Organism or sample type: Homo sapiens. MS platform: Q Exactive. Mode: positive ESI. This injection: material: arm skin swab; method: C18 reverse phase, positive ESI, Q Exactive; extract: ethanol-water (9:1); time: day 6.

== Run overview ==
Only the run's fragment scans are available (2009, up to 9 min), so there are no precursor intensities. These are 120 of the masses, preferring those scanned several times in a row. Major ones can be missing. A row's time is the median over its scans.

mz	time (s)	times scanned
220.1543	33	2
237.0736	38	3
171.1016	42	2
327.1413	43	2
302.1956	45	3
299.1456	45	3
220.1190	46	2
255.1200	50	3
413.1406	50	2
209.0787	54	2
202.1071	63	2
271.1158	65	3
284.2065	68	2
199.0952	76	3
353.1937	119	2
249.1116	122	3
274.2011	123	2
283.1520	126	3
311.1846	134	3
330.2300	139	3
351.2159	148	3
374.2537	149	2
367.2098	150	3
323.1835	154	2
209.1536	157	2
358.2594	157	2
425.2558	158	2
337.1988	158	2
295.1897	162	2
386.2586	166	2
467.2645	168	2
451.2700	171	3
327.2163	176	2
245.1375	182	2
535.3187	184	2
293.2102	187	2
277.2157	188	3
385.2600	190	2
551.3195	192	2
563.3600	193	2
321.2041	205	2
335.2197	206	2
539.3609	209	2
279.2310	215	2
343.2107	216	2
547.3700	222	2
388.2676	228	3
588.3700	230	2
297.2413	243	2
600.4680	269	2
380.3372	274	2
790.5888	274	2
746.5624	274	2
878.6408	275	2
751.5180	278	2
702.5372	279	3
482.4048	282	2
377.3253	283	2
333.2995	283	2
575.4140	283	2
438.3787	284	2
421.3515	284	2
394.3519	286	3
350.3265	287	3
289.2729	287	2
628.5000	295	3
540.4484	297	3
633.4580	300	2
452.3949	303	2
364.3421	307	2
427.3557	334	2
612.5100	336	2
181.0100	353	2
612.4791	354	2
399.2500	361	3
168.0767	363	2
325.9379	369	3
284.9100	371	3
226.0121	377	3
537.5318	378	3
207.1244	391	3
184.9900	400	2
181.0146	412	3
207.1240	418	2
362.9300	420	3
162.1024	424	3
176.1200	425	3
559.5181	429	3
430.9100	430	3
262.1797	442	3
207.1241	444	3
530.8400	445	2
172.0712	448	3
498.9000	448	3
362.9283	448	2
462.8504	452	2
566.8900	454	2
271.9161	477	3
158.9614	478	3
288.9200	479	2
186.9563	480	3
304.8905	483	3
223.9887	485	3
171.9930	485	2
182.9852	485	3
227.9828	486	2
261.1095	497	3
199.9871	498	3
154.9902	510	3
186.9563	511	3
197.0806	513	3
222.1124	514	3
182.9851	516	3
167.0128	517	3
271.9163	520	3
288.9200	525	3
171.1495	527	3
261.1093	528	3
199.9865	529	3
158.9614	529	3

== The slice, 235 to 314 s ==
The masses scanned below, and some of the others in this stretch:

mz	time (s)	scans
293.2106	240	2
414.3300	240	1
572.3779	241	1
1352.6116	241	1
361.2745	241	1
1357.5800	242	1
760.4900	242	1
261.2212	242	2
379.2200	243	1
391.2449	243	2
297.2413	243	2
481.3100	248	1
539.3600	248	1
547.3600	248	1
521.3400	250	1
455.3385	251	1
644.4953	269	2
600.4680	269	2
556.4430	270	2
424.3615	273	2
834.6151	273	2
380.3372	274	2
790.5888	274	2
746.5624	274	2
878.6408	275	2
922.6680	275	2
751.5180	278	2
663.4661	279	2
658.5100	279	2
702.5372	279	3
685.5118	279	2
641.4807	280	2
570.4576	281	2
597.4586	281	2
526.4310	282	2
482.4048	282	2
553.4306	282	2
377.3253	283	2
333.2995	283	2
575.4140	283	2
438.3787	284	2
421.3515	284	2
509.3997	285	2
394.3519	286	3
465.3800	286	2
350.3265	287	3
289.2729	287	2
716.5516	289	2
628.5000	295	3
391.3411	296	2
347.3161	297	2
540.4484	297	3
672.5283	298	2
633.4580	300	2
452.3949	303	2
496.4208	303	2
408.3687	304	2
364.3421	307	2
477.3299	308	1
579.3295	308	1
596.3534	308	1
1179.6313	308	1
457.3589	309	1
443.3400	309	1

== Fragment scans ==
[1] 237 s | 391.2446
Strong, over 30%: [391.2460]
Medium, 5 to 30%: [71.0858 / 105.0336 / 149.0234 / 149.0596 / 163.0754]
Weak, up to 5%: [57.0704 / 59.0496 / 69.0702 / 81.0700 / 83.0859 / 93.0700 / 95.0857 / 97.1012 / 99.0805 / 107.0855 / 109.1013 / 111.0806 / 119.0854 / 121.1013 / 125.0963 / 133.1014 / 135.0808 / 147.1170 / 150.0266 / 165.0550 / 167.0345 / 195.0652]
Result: Ion C21H36NaO5+, likely [M+Na]+ of C21H36O5; structure open. This scan alone may not settle the call.
Peak formulas, by exact mass:
  57.0704: C4H9+
  59.0496: C3H7O+
  69.0702: C5H9+
  71.0858: C5H11+
  81.0700: C6H9+
  83.0859: C6H11+
  93.0700: C7H9+
  95.0857: C7H11+
  97.1012: C7H13+
  99.0805: C6H11O+
  105.0336: C7H5O+
  107.0855: C8H11+
  109.1013: C8H13+
  111.0806: C7H11O+
  119.0854: C9H11+
  133.1014: C10H13+
  135.0808: C9H11O+
  147.1170: C11H15+
  149.0234: C8H5O3+
  149.0596: C9H9O2+
  163.0754: C10H11O2+
  165.0550: C9H9O3+
  167.0345: C8H7O4+
  195.0652: C10H11O4+
  391.2460: C21H36NaO5+ (precursor)

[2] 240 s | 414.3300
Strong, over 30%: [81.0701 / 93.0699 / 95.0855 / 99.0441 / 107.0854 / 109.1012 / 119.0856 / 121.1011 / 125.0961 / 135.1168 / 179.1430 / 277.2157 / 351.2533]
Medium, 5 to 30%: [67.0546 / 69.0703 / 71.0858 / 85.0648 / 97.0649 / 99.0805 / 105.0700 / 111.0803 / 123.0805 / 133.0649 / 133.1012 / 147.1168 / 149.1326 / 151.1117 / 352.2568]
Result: Small ions: 149.1326 C11H17+, 147.1168 C11H15+, 135.1168 C10H15+, 133.1012 C10H13+, 119.0856 C9H11+, 109.1012 C8H13+, 107.0854 C8H11+, 105.0700 C8H9+, 97.0649 C6H9O+, 95.0855 C7H11+, 93.0699 C7H9+, 81.0701 C6H9+, 71.0858 C5H11+, 69.0703 C5H9+, 67.0546 C5H7+.

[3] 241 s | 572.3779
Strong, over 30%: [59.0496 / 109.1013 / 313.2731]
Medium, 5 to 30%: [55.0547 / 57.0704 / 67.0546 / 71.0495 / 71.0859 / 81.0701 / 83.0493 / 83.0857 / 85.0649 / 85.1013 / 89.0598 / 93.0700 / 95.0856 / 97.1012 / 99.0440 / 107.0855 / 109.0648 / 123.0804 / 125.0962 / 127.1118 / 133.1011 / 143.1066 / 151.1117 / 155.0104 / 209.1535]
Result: Best ion formula, uncertain: C30H54NO9+. This ion alone may not settle the call.
Peak formulas, by exact mass:
  55.0547: C4H7+
  57.0704: C4H9+
  59.0496: C3H7O+
  67.0546: C5H7+
  71.0495: C4H7O+
  71.0859: C5H11+
  81.0701: C6H9+
  83.0493: C5H7O+
  83.0857: C6H11+
  85.0649: C5H9O+
  85.1013: C6H13+
  89.0598: C4H9O2+
  93.0700: C7H9+
  95.0856: C7H11+
  97.1012: C7H13+
  99.0440: C5H7O2+
  107.0855: C8H11+
  109.0648: C7H9O+
  109.1013: C8H13+
  127.1118: C8H15O+
  133.1011: C10H13+
  143.1066: C8H15O2+
  151.1117: C10H15O+
  209.1535: C13H21O2+
  313.2731: C19H37O3+

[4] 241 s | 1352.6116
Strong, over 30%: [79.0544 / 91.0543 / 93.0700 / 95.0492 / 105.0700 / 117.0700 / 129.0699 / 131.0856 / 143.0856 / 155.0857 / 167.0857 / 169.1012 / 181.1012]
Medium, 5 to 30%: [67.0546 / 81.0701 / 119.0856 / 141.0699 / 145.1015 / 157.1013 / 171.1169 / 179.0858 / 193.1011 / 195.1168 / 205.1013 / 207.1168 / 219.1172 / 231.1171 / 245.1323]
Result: Small ions: 171.1169 C13H15+, 169.1012 C13H13+, 157.1013 C12H13+, 155.0857 C12H11+, 145.1015 C11H13+, 143.0856 C11H11+, 141.0699 C11H9+, 131.0856 C10H11+, 129.0699 C10H9+, 119.0856 C9H11+, 117.0700 C9H9+, 105.0700 C8H9+, 95.0492 C6H7O+, 93.0700 C7H9+, 91.0543 C7H7+, 81.0701 C6H9+, 79.0544 C6H7+, 67.0546 C5H7+.

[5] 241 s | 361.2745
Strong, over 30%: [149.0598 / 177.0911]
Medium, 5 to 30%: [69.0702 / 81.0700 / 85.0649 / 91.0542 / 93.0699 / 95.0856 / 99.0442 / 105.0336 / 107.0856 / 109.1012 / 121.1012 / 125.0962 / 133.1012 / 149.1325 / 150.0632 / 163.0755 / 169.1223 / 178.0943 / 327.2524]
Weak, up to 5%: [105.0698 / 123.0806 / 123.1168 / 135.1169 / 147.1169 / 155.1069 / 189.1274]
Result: Ion C23H37O3+, likely [M+H]+ of C23H36O3; structure open.
Peak formulas, by exact mass:
  69.0702: C5H9+
  81.0700: C6H9+
  85.0649: C5H9O+
  91.0542: C7H7+
  93.0699: C7H9+
  95.0856: C7H11+
  99.0442: C5H7O2+
  105.0336: C7H5O+
  105.0698: C8H9+
  107.0856: C8H11+
  109.1012: C8H13+
  123.1168: C9H15+
  133.1012: C10H13+
  135.1169: C10H15+
  149.0598: C9H9O2+
  149.1325: C11H17+
  155.1069: C9H15O2+
  163.0755: C10H11O2+
  169.1223: C10H17O2+
  177.0911: C11H13O2+
  189.1274: C13H17O+

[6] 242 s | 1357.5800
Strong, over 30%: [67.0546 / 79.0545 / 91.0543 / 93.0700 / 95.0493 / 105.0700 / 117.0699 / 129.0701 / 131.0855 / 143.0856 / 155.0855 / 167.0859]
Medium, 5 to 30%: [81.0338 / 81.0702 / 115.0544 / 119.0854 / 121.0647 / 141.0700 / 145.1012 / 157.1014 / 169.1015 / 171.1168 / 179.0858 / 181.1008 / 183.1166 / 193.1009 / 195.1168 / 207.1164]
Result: Small ions: 171.1168 C13H15+, 169.1015 C13H13+, 157.1014 C12H13+, 155.0855 C12H11+, 145.1012 C11H13+, 143.0856 C11H11+, 141.0700 C11H9+, 131.0855 C10H11+, 129.0701 C10H9+, 119.0854 C9H11+, 117.0699 C9H9+, 115.0544 C9H7+, 105.0700 C8H9+, 95.0493 C6H7O+, 93.0700 C7H9+, 91.0543 C7H7+, 81.0702 C6H9+, 81.0338 C5H5O+, 79.0545 C6H7+, 67.0546 C5H7+.

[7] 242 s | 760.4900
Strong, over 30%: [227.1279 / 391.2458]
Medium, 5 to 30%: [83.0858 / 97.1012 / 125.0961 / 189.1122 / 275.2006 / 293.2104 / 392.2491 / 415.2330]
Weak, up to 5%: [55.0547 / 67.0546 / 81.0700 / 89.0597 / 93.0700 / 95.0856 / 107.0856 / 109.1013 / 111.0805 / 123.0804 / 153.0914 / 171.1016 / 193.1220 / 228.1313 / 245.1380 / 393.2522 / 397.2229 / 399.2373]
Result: Small ions: 97.1012 C7H13+, 83.0858 C6H11+.

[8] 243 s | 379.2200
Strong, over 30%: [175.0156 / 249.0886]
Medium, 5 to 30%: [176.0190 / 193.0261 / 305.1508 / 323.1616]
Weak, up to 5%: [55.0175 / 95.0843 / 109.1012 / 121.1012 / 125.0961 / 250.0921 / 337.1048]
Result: No confident match or formula.

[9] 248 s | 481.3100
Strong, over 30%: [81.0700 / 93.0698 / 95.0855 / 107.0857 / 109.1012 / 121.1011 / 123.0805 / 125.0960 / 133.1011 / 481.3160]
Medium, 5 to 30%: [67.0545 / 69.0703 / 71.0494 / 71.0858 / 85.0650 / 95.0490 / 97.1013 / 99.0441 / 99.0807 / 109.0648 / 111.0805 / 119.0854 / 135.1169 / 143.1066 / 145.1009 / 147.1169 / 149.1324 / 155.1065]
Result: Best ion formula, uncertain: C23H47NO7P+. The selected precursor is its M+1 isotope peak.

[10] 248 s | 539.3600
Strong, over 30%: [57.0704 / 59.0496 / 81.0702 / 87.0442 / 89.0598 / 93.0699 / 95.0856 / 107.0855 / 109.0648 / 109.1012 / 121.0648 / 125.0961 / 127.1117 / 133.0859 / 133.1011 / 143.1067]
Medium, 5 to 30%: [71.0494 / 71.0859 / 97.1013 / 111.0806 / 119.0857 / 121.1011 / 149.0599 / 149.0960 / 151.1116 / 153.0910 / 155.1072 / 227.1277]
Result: Best ion formula, uncertain: C30H51O8+. This scan alone may not settle the call.
Peak formulas, by exact mass:
  57.0704: C4H9+
  59.0496: C3H7O+
  71.0494: C4H7O+
  71.0859: C5H11+
  81.0702: C6H9+
  87.0442: C4H7O2+
  93.0699: C7H9+
  95.0856: C7H11+
  97.1013: C7H13+
  107.0855: C8H11+
  109.0648: C7H9O+
  109.1012: C8H13+
  111.0806: C7H11O+
  119.0857: C9H11+
  121.0648: C8H9O+
  127.1117: C8H15O+
  133.1011: C10H13+
  143.1067: C8H15O2+
  149.0599: C9H9O2+
  149.0960: C10H13O+
  151.1116: C10H15O+
  153.0910: C9H13O2+
  155.1072: C9H15O2+
  227.1277: C12H19O4+

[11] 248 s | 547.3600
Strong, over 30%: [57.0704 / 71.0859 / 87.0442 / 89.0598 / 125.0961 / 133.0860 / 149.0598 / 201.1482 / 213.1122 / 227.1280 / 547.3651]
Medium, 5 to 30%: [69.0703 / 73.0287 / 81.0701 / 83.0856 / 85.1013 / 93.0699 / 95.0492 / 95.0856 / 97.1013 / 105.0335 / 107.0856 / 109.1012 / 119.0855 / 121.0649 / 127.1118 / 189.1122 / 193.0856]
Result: Tentative formulas, best first: C32H51O7+, score 0.27; C27H51N2O9+, score 0.13. Small ions: 121.0649 C8H9O+, 119.0855 C9H11+, 109.1012 C8H13+, 107.0856 C8H11+, 97.1013 C7H13+, 95.0856 C7H11+, 93.0699 C7H9+, 89.0598 C4H9O2+, 87.0442 C4H7O2+, 85.1013 C6H13+, 83.0856 C6H11+, 81.0701 C6H9+, 73.0287 C3H5O2+, 71.0859 C5H11+, 69.0703 C5H9+, 57.0704 C4H9+.

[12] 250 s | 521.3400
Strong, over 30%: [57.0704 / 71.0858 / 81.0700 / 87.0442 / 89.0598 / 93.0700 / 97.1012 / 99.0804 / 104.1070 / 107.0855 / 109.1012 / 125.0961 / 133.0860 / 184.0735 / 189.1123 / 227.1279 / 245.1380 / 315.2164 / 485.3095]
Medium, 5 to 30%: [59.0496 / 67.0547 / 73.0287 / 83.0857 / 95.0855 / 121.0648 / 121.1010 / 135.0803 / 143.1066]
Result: Small ions: 109.1012 C8H13+, 107.0855 C8H11+, 104.1070 C5H14NO+, 97.1012 C7H13+, 95.0855 C7H11+, 93.0700 C7H9+, 89.0598 C4H9O2+, 87.0442 C4H7O2+, 83.0857 C6H11+, 81.0700 C6H9+, 73.0287 C3H5O2+, 71.0858 C5H11+, 67.0547 C5H7+, 59.0496 C3H7O+, 57.0704 C4H9+.

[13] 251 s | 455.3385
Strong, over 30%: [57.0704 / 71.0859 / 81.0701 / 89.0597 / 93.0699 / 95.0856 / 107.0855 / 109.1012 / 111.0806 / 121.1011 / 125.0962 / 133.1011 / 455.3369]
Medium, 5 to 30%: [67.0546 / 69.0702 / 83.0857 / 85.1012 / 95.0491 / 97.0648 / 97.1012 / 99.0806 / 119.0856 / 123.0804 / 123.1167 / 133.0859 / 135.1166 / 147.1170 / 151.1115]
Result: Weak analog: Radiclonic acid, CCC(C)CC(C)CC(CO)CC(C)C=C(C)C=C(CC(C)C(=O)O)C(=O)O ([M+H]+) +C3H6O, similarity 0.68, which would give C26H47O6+. Tentative formulas, best first: C26H47O6+, score 0.46. Small ions: 147.1170 C11H15+, 135.1166 C10H15+, 133.1011 C10H13+, 123.1167 C9H15+, 119.0856 C9H11+, 111.0806 C7H11O+, 109.1012 C8H13+, 107.0855 C8H11+, 99.0806 C6H11O+, 97.1012 C7H13+, 95.0856 C7H11+, 93.0699 C7H9+, 89.0597 C4H9O2+, 85.1012 C6H13+, 83.0857 C6H11+, 81.0701 C6H9+, 71.0859 C5H11+, 69.0702 C5H9+, 67.0546 C5H7+, 57.0704 C4H9+.

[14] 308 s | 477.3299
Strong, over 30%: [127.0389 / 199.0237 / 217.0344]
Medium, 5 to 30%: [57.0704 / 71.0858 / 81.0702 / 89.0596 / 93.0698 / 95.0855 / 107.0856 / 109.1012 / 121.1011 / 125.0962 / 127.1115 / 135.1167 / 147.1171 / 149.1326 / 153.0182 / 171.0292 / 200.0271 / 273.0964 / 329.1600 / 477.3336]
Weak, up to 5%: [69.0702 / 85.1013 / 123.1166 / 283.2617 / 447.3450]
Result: Small ions: 149.1326 C11H17+, 147.1171 C11H15+, 135.1167 C10H15+, 109.1012 C8H13+, 107.0856 C8H11+, 95.0855 C7H11+, 93.0698 C7H9+, 89.0596 C4H9O2+, 81.0702 C6H9+, 71.0858 C5H11+, 57.0704 C4H9+.

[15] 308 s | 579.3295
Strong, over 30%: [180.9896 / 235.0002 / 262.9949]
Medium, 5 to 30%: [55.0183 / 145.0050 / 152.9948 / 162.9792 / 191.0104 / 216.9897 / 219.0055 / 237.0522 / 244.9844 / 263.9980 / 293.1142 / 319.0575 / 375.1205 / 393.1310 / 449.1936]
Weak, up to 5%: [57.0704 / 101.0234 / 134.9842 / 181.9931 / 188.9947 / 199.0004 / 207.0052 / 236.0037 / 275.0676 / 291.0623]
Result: Ion C28H52O10P+, likely [M+H]+ of C28H51O10P; structure open.
Peak formulas, by exact mass:
  55.0183: C3H3O+
  57.0704: C4H9+
  145.0050: C5H6O3P+
  152.9948: C3H6O5P+
  162.9792: C4H4O5P+
  180.9896: C4H6O6P+
  191.0104: C6H8O5P+
  207.0052: C6H8O6P+
  216.9897: C7H6O6P+
  219.0055: C7H8O6P+
  235.0002: C7H8O7P+
  237.0522: C8H14O6P+
  244.9844: C8H6O7P+
  262.9949: C8H8O8P+
  293.1142: C12H22O6P+
  393.1310: C16H26O9P+
  449.1936: C20H34O9P+
Ranked candidates for C28H51O10P [M+H]+:
  CCCCOC(=O)CC(C(=O)OCCCC)P(=O)(OCCCC)C(CC(=O)OCCCC)C(=O)OCCCC (in silico), p=18%
  something else, p=82%

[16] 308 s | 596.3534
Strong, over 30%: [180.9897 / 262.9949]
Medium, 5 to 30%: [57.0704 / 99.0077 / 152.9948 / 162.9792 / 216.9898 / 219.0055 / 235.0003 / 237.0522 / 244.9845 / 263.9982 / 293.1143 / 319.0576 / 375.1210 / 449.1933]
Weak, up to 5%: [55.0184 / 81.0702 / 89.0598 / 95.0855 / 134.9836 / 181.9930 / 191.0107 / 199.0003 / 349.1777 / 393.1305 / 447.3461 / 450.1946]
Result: Ion C28H55NO10P+, likely [M+NH4]+ of C28H51O10P; structure open.
Peak formulas, by exact mass:
  57.0704: C4H9+
  99.0077: C4H3O3+
  152.9948: C3H6O5P+
  162.9792: C4H4O5P+
  180.9897: C4H6O6P+
  216.9898: C7H6O6P+
  219.0055: C7H8O6P+
  235.0003: C7H8O7P+
  237.0522: C8H14O6P+
  244.9845: C8H6O7P+
  262.9949: C8H8O8P+
  293.1143: C12H22O6P+
  319.0576: C12H16O8P+
Ranked candidates for C28H51O10P [M+NH4]+:
  CCCCOC(=O)CC(C(=O)OCCCC)P(=O)(OCCCC)C(CC(=O)OCCCC)C(=O)OCCCC (in silico), p=16%
  something else, p=84%

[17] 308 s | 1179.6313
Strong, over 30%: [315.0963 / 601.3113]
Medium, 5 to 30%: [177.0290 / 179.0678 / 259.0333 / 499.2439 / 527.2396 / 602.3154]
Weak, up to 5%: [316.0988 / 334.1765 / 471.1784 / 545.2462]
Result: Elutes with scan 15, and the two masses fit one molecule, C28H51O10P, as [M+H]+ there and [2M+Na]+ here. The ion is then C56H102NaO20P2+.

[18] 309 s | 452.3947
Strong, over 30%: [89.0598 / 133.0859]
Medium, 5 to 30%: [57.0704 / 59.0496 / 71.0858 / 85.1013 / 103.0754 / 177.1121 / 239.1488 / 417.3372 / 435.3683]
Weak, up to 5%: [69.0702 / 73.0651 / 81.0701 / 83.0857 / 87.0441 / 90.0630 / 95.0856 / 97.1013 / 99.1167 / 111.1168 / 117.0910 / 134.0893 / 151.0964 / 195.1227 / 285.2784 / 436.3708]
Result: [M+NH4]+ of C24H50O6; a weak lead is CCCCCCCCCCCCCCOCCOCCOCCOCCOCCO or something close to it. Likely class: Organooxygen compounds.
Peak formulas, by exact mass:
  57.0704: C4H9+
  59.0496: C3H7O+
  69.0702: C5H9+
  71.0858: C5H11+
  83.0857: C6H11+
  85.1013: C6H13+
  97.1013: C7H13+
  103.0754: C5H11O2+
  151.0964: C6H15O4+
  239.1488: C10H23O6+
  435.3683: C24H51O6+

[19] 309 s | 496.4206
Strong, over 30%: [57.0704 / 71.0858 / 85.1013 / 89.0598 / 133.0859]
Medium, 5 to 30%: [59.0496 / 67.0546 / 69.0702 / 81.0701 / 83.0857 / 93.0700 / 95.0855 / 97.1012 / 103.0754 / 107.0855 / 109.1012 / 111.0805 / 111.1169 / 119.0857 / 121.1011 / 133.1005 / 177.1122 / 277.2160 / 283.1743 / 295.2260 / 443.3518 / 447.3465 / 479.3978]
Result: [M+NH4]+ of C26H54O7; a weak lead is 3,6,9,12,15,18-Hexaoxadotriacontan-1-ol, CCCCCCCCCCCCCCOCCOCCOCCOCCOCCOCCO or something close to it. Likely class: Organooxygen compounds.
Peak formulas, by exact mass:
  57.0704: C4H9+
  59.0496: C3H7O+
  67.0546: C5H7+
  69.0702: C5H9+
  71.0858: C5H11+
  81.0701: C6H9+
  83.0857: C6H11+
  85.1013: C6H13+
  93.0700: C7H9+
  95.0855: C7H11+
  97.1012: C7H13+
  103.0754: C5H11O2+
  107.0855: C8H11+
  109.1012: C8H13+
  111.0805: C7H11O+
  111.1169: C8H15+
  119.0857: C9H11+
  133.1005: C10H13+
  283.1743: C12H27O7+

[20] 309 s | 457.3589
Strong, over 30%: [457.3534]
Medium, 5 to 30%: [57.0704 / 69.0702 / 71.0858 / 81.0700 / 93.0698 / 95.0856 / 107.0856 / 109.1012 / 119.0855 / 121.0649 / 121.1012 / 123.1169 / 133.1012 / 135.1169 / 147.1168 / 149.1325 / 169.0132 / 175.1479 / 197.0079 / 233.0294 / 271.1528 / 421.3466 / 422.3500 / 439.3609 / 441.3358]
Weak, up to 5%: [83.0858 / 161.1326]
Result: Small ions: 161.1326 C12H17+, 149.1325 C11H17+, 147.1168 C11H15+, 135.1169 C10H15+, 133.1012 C10H13+, 123.1169 C9H15+, 121.0649 C8H9O+, 119.0855 C9H11+, 109.1012 C8H13+, 107.0856 C8H11+, 95.0856 C7H11+, 93.0698 C7H9+, 83.0858 C6H11+, 81.0700 C6H9+, 71.0858 C5H11+, 69.0702 C5H9+, 57.0704 C4H9+.

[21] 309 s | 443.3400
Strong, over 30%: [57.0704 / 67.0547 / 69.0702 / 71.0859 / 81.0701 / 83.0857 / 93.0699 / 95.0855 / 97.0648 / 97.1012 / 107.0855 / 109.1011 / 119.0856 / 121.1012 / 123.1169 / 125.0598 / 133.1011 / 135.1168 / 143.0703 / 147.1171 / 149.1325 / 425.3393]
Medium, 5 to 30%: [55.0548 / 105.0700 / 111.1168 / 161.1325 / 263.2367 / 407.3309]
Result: Tentative formulas, best first: C24H48N2O3P+, score 0.09. Small ions: 161.1325 C12H17+, 149.1325 C11H17+, 147.1171 C11H15+, 135.1168 C10H15+, 133.1011 C10H13+, 123.1169 C9H15+, 119.0856 C9H11+, 111.1168 C8H15+, 109.1011 C8H13+, 107.0855 C8H11+, 105.0700 C8H9+, 97.1012 C7H13+, 95.0855 C7H11+, 93.0699 C7H9+, 83.0857 C6H11+, 81.0701 C6H9+, 71.0859 C5H11+, 69.0702 C5H9+, 67.0547 C5H7+, 57.0704 C4H9+, 55.0548 C4H7+.

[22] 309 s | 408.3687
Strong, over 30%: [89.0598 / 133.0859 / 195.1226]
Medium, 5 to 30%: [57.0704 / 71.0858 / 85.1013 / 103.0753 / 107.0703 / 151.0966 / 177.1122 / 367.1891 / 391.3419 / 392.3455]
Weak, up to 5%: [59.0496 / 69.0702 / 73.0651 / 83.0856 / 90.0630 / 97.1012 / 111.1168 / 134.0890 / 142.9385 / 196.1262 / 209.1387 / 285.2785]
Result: [M+NH4]+ of C22H46O5; a weak lead is 2-[2-[2-(2-tetradecoxyethoxy)ethoxy]ethoxy]ethanol, CCCCCCCCCCCCCCOCCOCCOCCOCCO or something close to it. Likely class: Organooxygen compounds.
Peak formulas, by exact mass:
  57.0704: C4H9+
  71.0858: C5H11+
  85.1013: C6H13+
  103.0753: C5H11O2+
  107.0703: C4H11O3+
  151.0966: C6H15O4+
  195.1226: C8H19O5+
  391.3419: C22H47O5+

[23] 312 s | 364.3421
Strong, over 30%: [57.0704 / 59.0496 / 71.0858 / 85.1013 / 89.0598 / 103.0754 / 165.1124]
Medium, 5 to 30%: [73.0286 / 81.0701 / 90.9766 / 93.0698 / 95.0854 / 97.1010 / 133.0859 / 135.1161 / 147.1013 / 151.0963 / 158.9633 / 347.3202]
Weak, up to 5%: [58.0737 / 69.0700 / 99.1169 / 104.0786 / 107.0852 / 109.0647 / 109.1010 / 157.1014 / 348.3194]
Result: [M+NH4]+ of C20H42O4; a weak lead is 1-[2-[2-(2-methoxyethoxy)ethoxy]ethoxy]tridecane, CCCCCCCCCCCCCOCCOCCOCCOC or something close to it. Likely class: Organooxygen compounds.
Peak formulas, by exact mass:
  57.0704: C4H9+
  59.0496: C3H7O+
  69.0700: C5H9+
  71.0858: C5H11+
  73.0286: C3H5O2+
  81.0701: C6H9+
  85.1013: C6H13+
  93.0698: C7H9+
  95.0854: C7H11+
  97.1010: C7H13+
  103.0754: C5H11O2+
  109.1010: C8H13+
  135.1161: C10H15+
  147.1013: C7H15O3+
  151.0963: C6H15O4+
  165.1124: C7H17O4+

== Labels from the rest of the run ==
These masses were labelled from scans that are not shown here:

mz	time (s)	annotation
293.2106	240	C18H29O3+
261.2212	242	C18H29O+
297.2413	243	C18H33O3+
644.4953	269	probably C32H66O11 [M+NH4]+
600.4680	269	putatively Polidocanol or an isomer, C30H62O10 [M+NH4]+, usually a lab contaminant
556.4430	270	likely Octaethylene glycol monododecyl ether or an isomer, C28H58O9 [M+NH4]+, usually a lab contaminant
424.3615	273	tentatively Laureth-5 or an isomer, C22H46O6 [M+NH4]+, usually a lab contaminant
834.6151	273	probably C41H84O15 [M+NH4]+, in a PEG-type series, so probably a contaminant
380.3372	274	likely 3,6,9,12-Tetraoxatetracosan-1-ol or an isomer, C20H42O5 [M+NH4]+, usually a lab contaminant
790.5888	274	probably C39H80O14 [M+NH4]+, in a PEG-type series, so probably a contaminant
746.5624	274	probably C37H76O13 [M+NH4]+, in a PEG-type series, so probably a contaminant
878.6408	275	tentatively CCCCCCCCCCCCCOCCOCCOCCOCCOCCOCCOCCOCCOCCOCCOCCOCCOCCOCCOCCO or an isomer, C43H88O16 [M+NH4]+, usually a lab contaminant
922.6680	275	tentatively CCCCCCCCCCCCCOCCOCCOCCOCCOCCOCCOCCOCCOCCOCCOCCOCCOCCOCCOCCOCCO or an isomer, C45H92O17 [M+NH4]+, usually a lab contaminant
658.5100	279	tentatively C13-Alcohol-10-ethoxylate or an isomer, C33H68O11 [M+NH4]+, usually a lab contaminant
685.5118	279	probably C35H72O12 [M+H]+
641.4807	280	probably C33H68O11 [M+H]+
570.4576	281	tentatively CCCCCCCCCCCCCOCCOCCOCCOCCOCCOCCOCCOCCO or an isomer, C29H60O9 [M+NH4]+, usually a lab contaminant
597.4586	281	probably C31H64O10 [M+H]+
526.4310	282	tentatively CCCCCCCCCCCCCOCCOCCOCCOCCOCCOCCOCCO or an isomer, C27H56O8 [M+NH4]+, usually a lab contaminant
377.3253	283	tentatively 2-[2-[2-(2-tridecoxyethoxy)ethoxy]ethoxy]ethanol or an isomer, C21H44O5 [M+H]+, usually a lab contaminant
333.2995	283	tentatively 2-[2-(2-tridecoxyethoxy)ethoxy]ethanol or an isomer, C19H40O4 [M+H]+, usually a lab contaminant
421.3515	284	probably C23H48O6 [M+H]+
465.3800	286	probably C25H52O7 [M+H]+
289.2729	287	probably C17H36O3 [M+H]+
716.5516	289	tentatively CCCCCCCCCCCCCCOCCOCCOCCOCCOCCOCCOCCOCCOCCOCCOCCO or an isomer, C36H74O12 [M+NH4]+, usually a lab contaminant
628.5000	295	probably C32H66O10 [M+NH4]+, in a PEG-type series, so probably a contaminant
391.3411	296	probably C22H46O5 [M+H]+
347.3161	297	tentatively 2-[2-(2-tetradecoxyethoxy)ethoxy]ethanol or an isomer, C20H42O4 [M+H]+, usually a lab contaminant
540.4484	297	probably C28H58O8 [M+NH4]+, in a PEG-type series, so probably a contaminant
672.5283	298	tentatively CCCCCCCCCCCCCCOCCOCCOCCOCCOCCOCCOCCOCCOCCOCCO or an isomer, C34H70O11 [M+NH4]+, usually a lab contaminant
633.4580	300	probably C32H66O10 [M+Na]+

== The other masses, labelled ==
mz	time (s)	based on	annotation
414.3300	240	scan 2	unknown
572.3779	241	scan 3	tentatively C30H54NO9+
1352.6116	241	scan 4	unknown
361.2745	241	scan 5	probably C23H36O3 [M+H]+
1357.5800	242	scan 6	unknown
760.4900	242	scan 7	unknown
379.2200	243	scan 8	unknown
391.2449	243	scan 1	probably C21H36O5 [M+Na]+
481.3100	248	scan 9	perhaps an isotope peak of C23H47NO7P+
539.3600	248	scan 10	tentatively C30H51O8+
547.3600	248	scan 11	unknown
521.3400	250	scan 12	unknown
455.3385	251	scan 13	unknown
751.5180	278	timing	probably [M+Na]+ of the molecule that gives 746.5624 (C37H76O13), in a PEG-type series, so probably a contaminant
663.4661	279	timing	probably [M+Na]+ of the molecule that gives 658.5100 (tentatively C13-Alcohol-10-ethoxylate or an isomer), usually a lab contaminant
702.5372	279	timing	probably [M+NH4]+ of the molecule that gives 685.5118 (C35H72O12)
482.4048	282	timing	probably [M+NH4]+ of the molecule that gives 465.3800 (C25H52O7)
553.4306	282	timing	probably [M+H]+ of the molecule that gives 570.4576 (tentatively CCCCCCCCCCCCCOCCOCCOCCOCCOCCOCCOCCOCCO or an isomer), usually a lab contaminant
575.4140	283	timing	probably [M+Na]+ of the molecule that gives 570.4576 (tentatively CCCCCCCCCCCCCOCCOCCOCCOCCOCCOCCOCCOCCO or an isomer), usually a lab contaminant
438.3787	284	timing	probably [M+NH4]+ of the molecule that gives 421.3515 (C23H48O6)
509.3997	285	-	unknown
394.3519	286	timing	probably [M+NH4]+ of the molecule that gives 377.3253 (C21H44O5), usually a lab contaminant
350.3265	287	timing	probably [M+NH4]+ of the molecule that gives 333.2995 (tentatively 2-[2-(2-tridecoxyethoxy)ethoxy]ethanol or an isomer), usually a lab contaminant
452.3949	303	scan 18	tentatively CCCCCCCCCCCCCCOCCOCCOCCOCCOCCO or an isomer, C24H50O6 [M+NH4]+, usually a lab contaminant
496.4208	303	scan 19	tentatively 3,6,9,12,15,18-Hexaoxadotriacontan-1-ol or an isomer, C26H54O7 [M+NH4]+, usually a lab contaminant
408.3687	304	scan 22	tentatively 2-[2-[2-(2-tetradecoxyethoxy)ethoxy]ethoxy]ethanol or an isomer, C22H46O5 [M+NH4]+, usually a lab contaminant
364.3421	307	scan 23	tentatively 1-[2-[2-(2-methoxyethoxy)ethoxy]ethoxy]tridecane or an isomer, C20H42O4 [M+NH4]+, usually a lab contaminant
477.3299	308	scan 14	unknown
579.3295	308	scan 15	probably C28H51O10P [M+H]+
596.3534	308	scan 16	probably C28H51O10P [M+NH4]+
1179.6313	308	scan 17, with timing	probably [2M+Na]+ of the molecule that gives 579.3295 (C28H51O10P)
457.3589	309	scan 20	unknown
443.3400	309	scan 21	unknown

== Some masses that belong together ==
- At 274 s, 2 masses probably come from one molecule, C37H76O13, in a PEG-type series, so probably a contaminant: 746.5624 [M+NH4]+ and 751.5180 [M+Na]+.
- At 279 s, 2 masses probably come from one molecule, tentatively C13-Alcohol-10-ethoxylate or an isomer (C33H68O11), usually a lab contaminant: 658.5100 [M+NH4]+ and 663.4661 [M+Na]+.
- At 279 s, 2 masses probably come from one molecule, C35H72O12: 685.5118 [M+H]+ and 702.5372 [M+NH4]+.
- At 281 s, 3 masses probably come from one molecule, tentatively CCCCCCCCCCCCCOCCOCCOCCOCCOCCOCCOCCOCCO or an isomer (C29H60O9), usually a lab contaminant: 570.4576 [M+NH4]+, 553.4306 [M+H]+ and 575.4140 [M+Na]+.
- At 283 s, 2 masses probably come from one molecule, tentatively 2-[2-[2-(2-tridecoxyethoxy)ethoxy]ethoxy]ethanol or an isomer (C21H44O5), usually a lab contaminant: 377.3253 [M+H]+ and 394.3519 [M+NH4]+.
- At 283 s, 2 masses probably come from one molecule, tentatively 2-[2-(2-tridecoxyethoxy)ethoxy]ethanol or an isomer (C19H40O4), usually a lab contaminant: 333.2995 [M+H]+ and 350.3265 [M+NH4]+.
- At 284 s, 2 masses probably come from one molecule, C23H48O6: 421.3515 [M+H]+ and 438.3787 [M+NH4]+.
- At 286 s, 2 masses probably come from one molecule, C25H52O7: 465.3800 [M+H]+ and 482.4048 [M+NH4]+.
- At 308 s, 2 masses probably come from one molecule, C28H51O10P: 579.3295 [M+H]+ and 1179.6313 [2M+Na]+.